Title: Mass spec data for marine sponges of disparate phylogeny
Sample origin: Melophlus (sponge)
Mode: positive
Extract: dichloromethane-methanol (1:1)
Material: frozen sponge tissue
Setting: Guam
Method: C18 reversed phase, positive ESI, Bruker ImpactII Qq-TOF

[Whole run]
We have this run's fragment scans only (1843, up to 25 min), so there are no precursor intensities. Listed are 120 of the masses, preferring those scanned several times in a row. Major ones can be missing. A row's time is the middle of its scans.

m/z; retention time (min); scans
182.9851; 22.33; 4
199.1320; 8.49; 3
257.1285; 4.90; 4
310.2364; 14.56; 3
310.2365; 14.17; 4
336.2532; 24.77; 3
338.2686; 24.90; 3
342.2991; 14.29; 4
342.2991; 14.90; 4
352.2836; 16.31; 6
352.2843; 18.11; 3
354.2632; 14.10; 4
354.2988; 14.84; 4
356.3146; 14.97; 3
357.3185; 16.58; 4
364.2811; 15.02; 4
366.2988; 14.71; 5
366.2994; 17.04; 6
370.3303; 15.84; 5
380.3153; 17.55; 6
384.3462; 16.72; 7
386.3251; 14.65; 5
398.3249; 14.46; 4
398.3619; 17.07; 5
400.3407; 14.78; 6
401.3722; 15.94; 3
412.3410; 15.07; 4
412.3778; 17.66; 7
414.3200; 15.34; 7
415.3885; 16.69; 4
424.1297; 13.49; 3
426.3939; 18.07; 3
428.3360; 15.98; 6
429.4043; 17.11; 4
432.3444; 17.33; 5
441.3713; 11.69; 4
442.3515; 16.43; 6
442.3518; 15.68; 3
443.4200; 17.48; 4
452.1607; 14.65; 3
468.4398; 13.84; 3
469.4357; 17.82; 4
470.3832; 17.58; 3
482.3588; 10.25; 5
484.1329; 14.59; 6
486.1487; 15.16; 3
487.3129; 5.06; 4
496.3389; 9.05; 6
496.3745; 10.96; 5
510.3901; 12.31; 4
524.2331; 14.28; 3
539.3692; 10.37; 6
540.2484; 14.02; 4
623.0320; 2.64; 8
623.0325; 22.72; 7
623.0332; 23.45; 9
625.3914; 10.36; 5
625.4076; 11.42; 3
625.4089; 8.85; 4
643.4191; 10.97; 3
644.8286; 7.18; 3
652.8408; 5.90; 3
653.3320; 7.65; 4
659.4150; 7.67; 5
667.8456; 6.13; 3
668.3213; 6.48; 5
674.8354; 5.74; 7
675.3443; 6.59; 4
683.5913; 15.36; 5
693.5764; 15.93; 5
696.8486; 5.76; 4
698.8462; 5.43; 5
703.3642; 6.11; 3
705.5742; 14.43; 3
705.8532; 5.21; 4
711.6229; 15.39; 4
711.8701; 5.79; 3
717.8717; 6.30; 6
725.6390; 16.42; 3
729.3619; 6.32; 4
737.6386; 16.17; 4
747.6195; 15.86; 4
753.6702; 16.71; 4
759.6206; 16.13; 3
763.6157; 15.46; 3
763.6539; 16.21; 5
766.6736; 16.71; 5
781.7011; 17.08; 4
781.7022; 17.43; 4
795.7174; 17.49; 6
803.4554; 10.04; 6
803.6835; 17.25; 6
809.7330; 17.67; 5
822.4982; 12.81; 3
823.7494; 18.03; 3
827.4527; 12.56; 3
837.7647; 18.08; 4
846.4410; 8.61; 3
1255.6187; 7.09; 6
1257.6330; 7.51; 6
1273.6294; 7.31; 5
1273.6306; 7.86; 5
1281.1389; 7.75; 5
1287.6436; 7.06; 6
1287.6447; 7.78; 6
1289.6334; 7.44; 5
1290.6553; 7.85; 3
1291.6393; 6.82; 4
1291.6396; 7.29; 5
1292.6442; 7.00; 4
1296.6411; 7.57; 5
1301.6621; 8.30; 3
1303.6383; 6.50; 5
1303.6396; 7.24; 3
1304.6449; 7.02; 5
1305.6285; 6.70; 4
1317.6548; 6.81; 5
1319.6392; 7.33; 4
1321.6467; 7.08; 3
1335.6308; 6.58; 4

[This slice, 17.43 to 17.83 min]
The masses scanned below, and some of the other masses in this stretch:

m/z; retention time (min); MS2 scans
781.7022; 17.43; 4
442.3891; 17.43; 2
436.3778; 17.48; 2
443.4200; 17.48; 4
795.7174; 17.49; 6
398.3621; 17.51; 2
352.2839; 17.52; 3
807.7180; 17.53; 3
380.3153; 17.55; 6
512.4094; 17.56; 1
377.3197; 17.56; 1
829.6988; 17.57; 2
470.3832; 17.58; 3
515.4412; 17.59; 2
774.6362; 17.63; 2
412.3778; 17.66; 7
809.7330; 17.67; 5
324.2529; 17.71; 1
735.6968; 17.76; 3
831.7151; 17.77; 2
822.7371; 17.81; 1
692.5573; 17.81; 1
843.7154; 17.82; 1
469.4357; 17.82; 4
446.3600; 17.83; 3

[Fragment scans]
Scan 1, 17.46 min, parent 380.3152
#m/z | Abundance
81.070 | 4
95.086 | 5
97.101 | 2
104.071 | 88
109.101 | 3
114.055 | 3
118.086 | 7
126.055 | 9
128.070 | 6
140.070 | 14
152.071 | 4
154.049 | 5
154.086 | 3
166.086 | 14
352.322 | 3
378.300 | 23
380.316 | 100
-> Likely formula C23H41NO3 ([M+H]+, ion C23H42NO3+).
Peak assignments: 81.070 C6H9+; 95.086 C7H11+; 104.071 C4H10NO2+; 118.086 C5H12NO2+; 126.055 C6H8NO2+; 128.070 C6H10NO2+; 140.070 C7H10NO2+; 152.071 C8H10NO2+; 154.049 C7H8NO3+; 166.086 C9H12NO2+; 380.316 C23H42NO3+ precursor
Possible structures for C23H41NO3 [M+H]+ (probability): CCCCC(C)CCCCCCCCCCC(O)=C1C(=O)C(C)N(C)C1=O, p=0.35; CCC(C)CC(C)CCCCCCCCCCC(O)=C1C(=O)CN(C)C1=O, p=0.04; CC(C)CCC(C)CCCCCCCCCCC(O)=C1C(=O)CN(C)C1=O, p=0.04; something else, p=0.57

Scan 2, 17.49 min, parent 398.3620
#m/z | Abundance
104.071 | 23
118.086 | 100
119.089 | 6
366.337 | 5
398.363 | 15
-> Ion formula C24H48NO3+; adduct and structure open.
Peak assignments: 104.071 C4H10NO2+; 118.086 C5H12NO2+; 366.337 C23H44NO2+ (CH4O lost); 398.363 C24H48NO3+ precursor

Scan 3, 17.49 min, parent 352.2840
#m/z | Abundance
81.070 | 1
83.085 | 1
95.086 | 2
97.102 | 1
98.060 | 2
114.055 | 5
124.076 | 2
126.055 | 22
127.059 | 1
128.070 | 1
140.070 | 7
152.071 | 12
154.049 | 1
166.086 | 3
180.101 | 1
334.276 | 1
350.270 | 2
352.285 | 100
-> Level 3: related to the [M+H]+ ion of a known compound, CCCCCCCCCCCCCC(=O)c1c(O)c(C)n(C)c1O, with +CH2 (+14.0157 Da). So [M+H]+ of C21H37NO3. Probably one more CH2 (methylated form or homolog); the site is not known.
Peak assignments: 81.070 C6H9+; 83.085 C6H11+; 95.086 C7H11+; 97.102 C7H13+; 98.060 C5H8NO+; 114.055 C5H8NO2+; 124.076 C7H10NO+; 126.055 C6H8NO2+; 128.070 C6H10NO2+; 140.070 C7H10NO2+; 152.071 C8H10NO2+; 154.049 C7H8NO3+ (C14H30 lost); 166.086 C9H12NO2+ (C12H26O lost); 180.101 C10H14NO2+ (C11H24O lost); 352.285 C21H38NO3+ precursor

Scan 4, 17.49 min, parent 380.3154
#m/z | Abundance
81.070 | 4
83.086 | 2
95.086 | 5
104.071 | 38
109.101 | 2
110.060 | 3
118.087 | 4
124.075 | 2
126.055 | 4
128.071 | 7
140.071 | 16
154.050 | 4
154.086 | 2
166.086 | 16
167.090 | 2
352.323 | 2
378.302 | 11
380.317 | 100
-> Likely formula C23H41NO3 ([M+H]+, ion C23H42NO3+). Likely class: Pyrrolidines.
Peak assignments: 81.070 C6H9+; 83.086 C6H11+; 95.086 C7H11+; 104.071 C4H10NO2+; 109.101 C8H13+; 110.060 C6H8NO+; 118.087 C5H12NO2+; 124.075 C7H10NO+; 126.055 C6H8NO2+; 128.071 C6H10NO2+; 140.071 C7H10NO2+; 154.050 C7H8NO3+; 154.086 C8H12NO2+; 166.086 C9H12NO2+; 380.317 C23H42NO3+ precursor
Possible structures for C23H41NO3 [M+H]+ (probability): CCCCC(C)CCCCCCCCCCC(O)=C1C(=O)C(C)N(C)C1=O, p=0.35; CCC(C)CC(C)CCCCCCCCCCC(O)=C1C(=O)CN(C)C1=O, p=0.04; CC(C)CCC(C)CCCCCCCCCCC(O)=C1C(=O)CN(C)C1=O, p=0.04; something else, p=0.57

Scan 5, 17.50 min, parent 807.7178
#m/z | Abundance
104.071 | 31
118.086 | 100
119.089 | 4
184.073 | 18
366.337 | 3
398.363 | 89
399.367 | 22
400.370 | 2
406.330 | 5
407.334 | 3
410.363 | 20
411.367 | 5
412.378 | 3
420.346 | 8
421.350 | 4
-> Fragments with one fitting formula: 118.086 C5H12NO2+, 104.071 C4H10NO2+.

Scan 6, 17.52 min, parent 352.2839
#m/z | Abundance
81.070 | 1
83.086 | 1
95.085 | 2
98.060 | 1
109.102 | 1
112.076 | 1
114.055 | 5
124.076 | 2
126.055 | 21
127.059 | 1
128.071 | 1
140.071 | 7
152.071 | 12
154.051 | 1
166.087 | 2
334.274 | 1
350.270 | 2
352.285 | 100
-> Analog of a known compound (CCCCCCCCCCCCCC(=O)c1c(O)c(C)n(C)c1O); mass difference +14.0157, +CH2. Ion C21H38NO3+, neutral C21H37NO3. Most simply one more CH2 (methylated form or homolog), position undetermined. The link is tentative.
Peak assignments: 81.070 C6H9+; 83.086 C6H11+; 95.085 C7H11+; 98.060 C5H8NO+; 109.102 C8H13+; 112.076 C6H10NO+; 114.055 C5H8NO2+; 124.076 C7H10NO+; 126.055 C6H8NO2+; 128.071 C6H10NO2+; 140.071 C7H10NO2+; 152.071 C8H10NO2+; 166.087 C9H12NO2+ (C12H26O lost); 334.274 C21H36NO2+ (H2O lost); 352.285 C21H38NO3+ precursor

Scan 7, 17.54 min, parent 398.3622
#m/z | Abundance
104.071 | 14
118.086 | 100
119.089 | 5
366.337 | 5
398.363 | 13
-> Ion formula C24H48NO3+; adduct and structure open.
Peak assignments: 104.071 C4H10NO2+; 118.086 C5H12NO2+; 366.337 C23H44NO2+ (CH4O lost); 398.363 C24H48NO3+ precursor

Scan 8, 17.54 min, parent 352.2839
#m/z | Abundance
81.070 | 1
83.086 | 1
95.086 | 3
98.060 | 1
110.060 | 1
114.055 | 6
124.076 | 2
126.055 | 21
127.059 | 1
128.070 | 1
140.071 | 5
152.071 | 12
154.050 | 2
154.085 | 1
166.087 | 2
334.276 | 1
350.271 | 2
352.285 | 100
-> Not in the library, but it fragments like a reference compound (CCCCCCCCCCCCCC(=O)c1c(O)c(C)n(C)c1O) offset by +14.0157 = +CH2. Ion C21H38NO3+, neutral C21H37NO3. Probably one more CH2 (methylated form or homolog); the site is not known.
Peak assignments: 81.070 C6H9+; 83.086 C6H11+; 95.086 C7H11+; 98.060 C5H8NO+; 110.060 C6H8NO+; 114.055 C5H8NO2+; 124.076 C7H10NO+; 126.055 C6H8NO2+; 128.070 C6H10NO2+; 140.071 C7H10NO2+; 152.071 C8H10NO2+; 154.050 C7H8NO3+ (C14H30 lost); 154.085 C8H12NO2+ (C13H26O lost); 352.285 C21H38NO3+ precursor

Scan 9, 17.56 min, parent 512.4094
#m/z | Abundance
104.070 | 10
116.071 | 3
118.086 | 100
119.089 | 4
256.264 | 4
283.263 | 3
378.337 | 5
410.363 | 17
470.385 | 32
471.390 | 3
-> Fragments with one fitting formula: 118.086 C5H12NO2+, 104.070 C4H10NO2+.

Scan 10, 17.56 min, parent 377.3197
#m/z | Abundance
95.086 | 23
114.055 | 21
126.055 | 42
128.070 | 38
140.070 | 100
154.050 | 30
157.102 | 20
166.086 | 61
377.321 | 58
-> Tentative composition C28H41+. A better scan would help confirm this. Some main peaks are unassigned, so the spectrum may be mixed.

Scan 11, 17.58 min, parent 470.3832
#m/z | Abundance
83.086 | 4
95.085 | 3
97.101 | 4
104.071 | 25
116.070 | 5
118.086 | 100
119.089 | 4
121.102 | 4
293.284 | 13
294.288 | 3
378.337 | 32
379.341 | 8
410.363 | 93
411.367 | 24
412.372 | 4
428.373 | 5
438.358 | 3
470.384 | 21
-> Tentative composition C27H52NO5+.
Peak assignments: 83.086 C6H11+; 97.101 C7H13+; 104.071 C4H10NO2+; 116.070 C5H10NO2+; 118.086 C5H12NO2+; 293.284 C20H37O+ (C7H15NO4 lost); 378.337 C24H44NO2+ (C3H8O3 lost); 410.363 C25H48NO3+ (C2H4O2 lost); 428.373 C25H50NO4+ (C2H2O lost); 470.384 C27H52NO5+ precursor

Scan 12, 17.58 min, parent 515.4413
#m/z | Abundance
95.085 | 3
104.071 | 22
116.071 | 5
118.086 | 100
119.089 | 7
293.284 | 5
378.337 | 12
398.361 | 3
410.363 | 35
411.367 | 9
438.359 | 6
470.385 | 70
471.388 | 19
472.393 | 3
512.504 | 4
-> Tentative composition C29H59N2O5+.
Peak assignments: 104.071 C4H10NO2+; 116.071 C5H10NO2+; 118.086 C5H12NO2+; 293.284 C20H37O+; 410.363 C25H48NO3+ (C4H11NO2 lost); 438.359 C26H48NO4+; 470.385 C27H52NO5+ (C2H7N lost)

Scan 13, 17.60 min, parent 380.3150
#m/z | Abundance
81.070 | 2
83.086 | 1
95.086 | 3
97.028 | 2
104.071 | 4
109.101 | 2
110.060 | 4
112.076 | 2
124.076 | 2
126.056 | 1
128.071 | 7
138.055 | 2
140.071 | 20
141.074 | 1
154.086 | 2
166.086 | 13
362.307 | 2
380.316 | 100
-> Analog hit: a known compound | CCCCCCCCCCCCCCCC(=O)c1c(O)c(C)n(C)c1O | [M+H]+ | delta +14.0157 | +CH2. That gives C23H41NO3 ([M+H]+). Suggests one more CH2 (methylated form or homolog). The formula is firmer than the structure.
Peak assignments: 81.070 C6H9+; 83.086 C6H11+; 95.086 C7H11+; 97.028 C5H5O2+; 109.101 C8H13+; 110.060 C6H8NO+; 112.076 C6H10NO+; 124.076 C7H10NO+; 128.071 C6H10NO2+; 138.055 C7H8NO2+; 140.071 C7H10NO2+; 154.086 C8H12NO2+; 166.086 C9H12NO2+; 380.316 C23H42NO3+ precursor

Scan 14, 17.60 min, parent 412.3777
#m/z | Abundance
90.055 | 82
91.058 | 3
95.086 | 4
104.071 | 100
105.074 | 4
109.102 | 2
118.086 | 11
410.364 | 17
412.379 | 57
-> Ion formula C25H50NO3+; adduct and structure open.
Peak assignments: 90.055 C3H8NO2+; 104.071 C4H10NO2+; 118.086 C5H12NO2+; 412.379 C25H50NO3+ precursor

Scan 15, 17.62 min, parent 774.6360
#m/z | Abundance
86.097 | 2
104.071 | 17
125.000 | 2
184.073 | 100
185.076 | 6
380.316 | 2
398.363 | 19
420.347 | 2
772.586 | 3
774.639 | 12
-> [M+H]+ of PC O-36:1, C44H88NO7P (rule-based lipid annotation).
Peak assignments: 104.071 C4H10NO2+; 184.073 C5H15NO4P+; 398.363 C24H48NO3+; 774.639 C44H89NO7P+ precursor

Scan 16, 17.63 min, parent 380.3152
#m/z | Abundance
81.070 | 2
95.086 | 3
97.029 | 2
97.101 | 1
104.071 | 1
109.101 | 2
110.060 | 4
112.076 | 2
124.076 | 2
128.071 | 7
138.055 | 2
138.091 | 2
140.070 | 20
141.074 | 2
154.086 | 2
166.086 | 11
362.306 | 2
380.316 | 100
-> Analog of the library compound (CCCCCCCCCCCCCCCC(=O)c1c(O)c(C)n(C)c1O); mass difference +14.0157, +CH2. That gives C23H41NO3 ([M+H]+). Probably one more CH2 (methylated form or homolog); the site is not known. The formula is firmer than the structure.
Peak assignments: 81.070 C6H9+; 95.086 C7H11+; 97.029 C5H5O2+; 97.101 C7H13+; 109.101 C8H13+; 110.060 C6H8NO+; 112.076 C6H10NO+; 124.076 C7H10NO+; 128.071 C6H10NO2+; 138.055 C7H8NO2+; 138.091 C8H12NO+; 140.070 C7H10NO2+; 154.086 C8H12NO2+; 166.086 C9H12NO2+; 362.306 C23H40NO2+ (H2O lost); 380.316 C23H42NO3+ precursor

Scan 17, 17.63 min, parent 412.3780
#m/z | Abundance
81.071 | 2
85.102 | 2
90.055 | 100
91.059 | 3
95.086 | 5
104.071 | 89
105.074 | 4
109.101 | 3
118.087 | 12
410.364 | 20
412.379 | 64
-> Ion formula C25H50NO3+; adduct and structure open.
Peak assignments: 90.055 C3H8NO2+; 95.086 C7H11+; 104.071 C4H10NO2+; 118.087 C5H12NO2+; 412.379 C25H50NO3+ precursor

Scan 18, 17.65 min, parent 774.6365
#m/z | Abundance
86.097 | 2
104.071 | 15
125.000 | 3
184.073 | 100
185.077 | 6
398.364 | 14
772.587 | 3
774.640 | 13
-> [M+H]+ of PC O-36:1, C44H88NO7P (rule-based lipid annotation).
Peak assignments: 104.071 C4H10NO2+; 184.073 C5H15NO4P+; 398.364 C24H48NO3+; 774.640 C44H89NO7P+ precursor

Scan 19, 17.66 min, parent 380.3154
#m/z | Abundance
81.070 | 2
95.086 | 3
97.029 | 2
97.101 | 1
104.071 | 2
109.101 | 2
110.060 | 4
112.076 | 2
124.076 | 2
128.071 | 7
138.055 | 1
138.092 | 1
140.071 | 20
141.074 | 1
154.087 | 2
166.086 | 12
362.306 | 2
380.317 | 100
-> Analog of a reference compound (CCCCCCCCCCCCCCCC(=O)c1c(O)c(C)n(C)c1O); mass difference +14.0157, +CH2. Ion C23H42NO3+, neutral C23H41NO3. Suggests one more CH2 (methylated form or homolog). Treat the relationship as a lead only.
Peak assignments: 81.070 C6H9+; 95.086 C7H11+; 97.029 C5H5O2+; 97.101 C7H13+; 109.101 C8H13+; 110.060 C6H8NO+; 112.076 C6H10NO+; 124.076 C7H10NO+; 128.071 C6H10NO2+; 138.055 C7H8NO2+; 138.092 C8H12NO+; 140.071 C7H10NO2+; 154.087 C8H12NO2+; 166.086 C9H12NO2+; 380.317 C23H42NO3+ precursor

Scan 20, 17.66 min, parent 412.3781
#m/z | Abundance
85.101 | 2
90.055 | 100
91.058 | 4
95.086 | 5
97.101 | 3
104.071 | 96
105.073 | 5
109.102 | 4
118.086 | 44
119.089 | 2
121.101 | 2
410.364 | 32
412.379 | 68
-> Ion formula C25H50NO3+; adduct and structure open.
Peak assignments: 90.055 C3H8NO2+; 95.086 C7H11+; 104.071 C4H10NO2+; 118.086 C5H12NO2+; 412.379 C25H50NO3+ precursor

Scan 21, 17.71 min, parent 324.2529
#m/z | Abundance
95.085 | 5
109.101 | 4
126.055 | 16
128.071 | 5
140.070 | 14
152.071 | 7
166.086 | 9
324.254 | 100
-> Likely formula C19H33NO3 ([M+H]+, ion C19H34NO3+).
Peak assignments: 95.085 C7H11+; 109.101 C8H13+; 126.055 C6H8NO2+ (C13H26O lost); 128.071 C6H10NO2+ (C13H24O lost); 140.070 C7H10NO2+ (C12H24O lost); 152.071 C8H10NO2+ (C11H24O lost); 166.086 C9H12NO2+ (C10H22O lost); 324.254 C19H34NO3+ precursor
Possible structures for C19H33NO3 [M+H]+ (probability): Melophlin O, CCC(C)CCCCCCCCC(O)=C1C(=O)C(C)N(C)C1=O, p=0.15; Melophlin N, CC(C)CCCCCCCCCC(O)=C1C(=O)C(C)N(C)C1=O, p=0.12; Melophlin C, CCCCCCCC(C)CCCC(O)=C1C(=O)C(C)N(C)C1=O, p=0.09; melophlin B, CCCCCCCCC(C)CCC(O)=C1C(=O)C(C)N(C)C1=O, p=0.06; something else, p=0.58

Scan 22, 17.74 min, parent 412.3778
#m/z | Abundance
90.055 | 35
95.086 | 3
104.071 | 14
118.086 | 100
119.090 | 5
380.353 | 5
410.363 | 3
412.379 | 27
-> Level 3: related to FA 22:1 amide of valine, with -C2H2 (-26.0157 Da). So [M+H]+ of C25H49NO3. Likely change: C2H2 fewer. The scaffold is a hypothesis.
Peak assignments: 90.055 C3H8NO2+; 95.086 C7H11+; 118.086 C5H12NO2+; 412.379 C25H50NO3+ precursor

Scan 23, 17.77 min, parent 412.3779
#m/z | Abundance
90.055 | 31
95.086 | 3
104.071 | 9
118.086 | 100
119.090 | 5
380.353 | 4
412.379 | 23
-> Ion formula C25H50NO3+; adduct and structure open.
Peak assignments: 90.055 C3H8NO2+; 104.071 C4H10NO2+; 118.086 C5H12NO2+; 380.353 C24H46NO2+ (CH4O lost); 412.379 C25H50NO3+ precursor

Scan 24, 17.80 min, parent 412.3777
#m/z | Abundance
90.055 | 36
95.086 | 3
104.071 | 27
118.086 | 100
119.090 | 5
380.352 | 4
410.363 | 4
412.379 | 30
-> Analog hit: FA 22:1 amide of valine | [M+H]+ | delta -26.0157 | -C2H2. Ion C25H50NO3+, neutral C25H49NO3. Probably C2H2 fewer; the site is not known. The scaffold is a hypothesis.
Peak assignments: 90.055 C3H8NO2+; 95.086 C7H11+; 118.086 C5H12NO2+; 412.379 C25H50NO3+ precursor

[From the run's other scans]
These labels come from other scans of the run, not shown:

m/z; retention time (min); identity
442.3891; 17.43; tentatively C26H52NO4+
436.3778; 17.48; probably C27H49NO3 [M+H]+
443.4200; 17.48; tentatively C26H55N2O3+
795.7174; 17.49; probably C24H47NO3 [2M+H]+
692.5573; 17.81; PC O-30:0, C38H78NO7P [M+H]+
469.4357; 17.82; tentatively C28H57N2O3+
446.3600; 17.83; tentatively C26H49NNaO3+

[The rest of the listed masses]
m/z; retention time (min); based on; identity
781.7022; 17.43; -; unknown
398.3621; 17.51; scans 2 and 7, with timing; probably [M+H]+ of the molecule that gives 795.7174 (C24H47NO3)
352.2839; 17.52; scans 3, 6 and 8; probably C21H37NO3 [M+H]+
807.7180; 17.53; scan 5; unknown
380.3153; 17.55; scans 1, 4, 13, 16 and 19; probably C23H41NO3 [M+H]+
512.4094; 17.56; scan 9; unknown
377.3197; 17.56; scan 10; tentatively C28H41+ (the spectrum may be mixed)
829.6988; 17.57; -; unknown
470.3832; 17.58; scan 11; tentatively C27H52NO5+
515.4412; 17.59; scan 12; tentatively C29H59N2O5+
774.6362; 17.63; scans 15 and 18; PC O-36:1, C44H88NO7P [M+H]+
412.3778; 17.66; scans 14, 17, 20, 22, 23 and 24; probably C25H49NO3 [M+H]+
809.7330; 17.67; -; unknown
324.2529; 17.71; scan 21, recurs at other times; probably C19H33NO3 [M+H]+ (perhaps background, or a peak's tail)
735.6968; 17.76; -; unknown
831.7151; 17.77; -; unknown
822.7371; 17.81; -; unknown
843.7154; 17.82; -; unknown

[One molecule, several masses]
- At 17.49 min, 2 masses probably come from one molecule, C24H47NO3: 795.7174 [2M+H]+ and 398.3621 [M+H]+.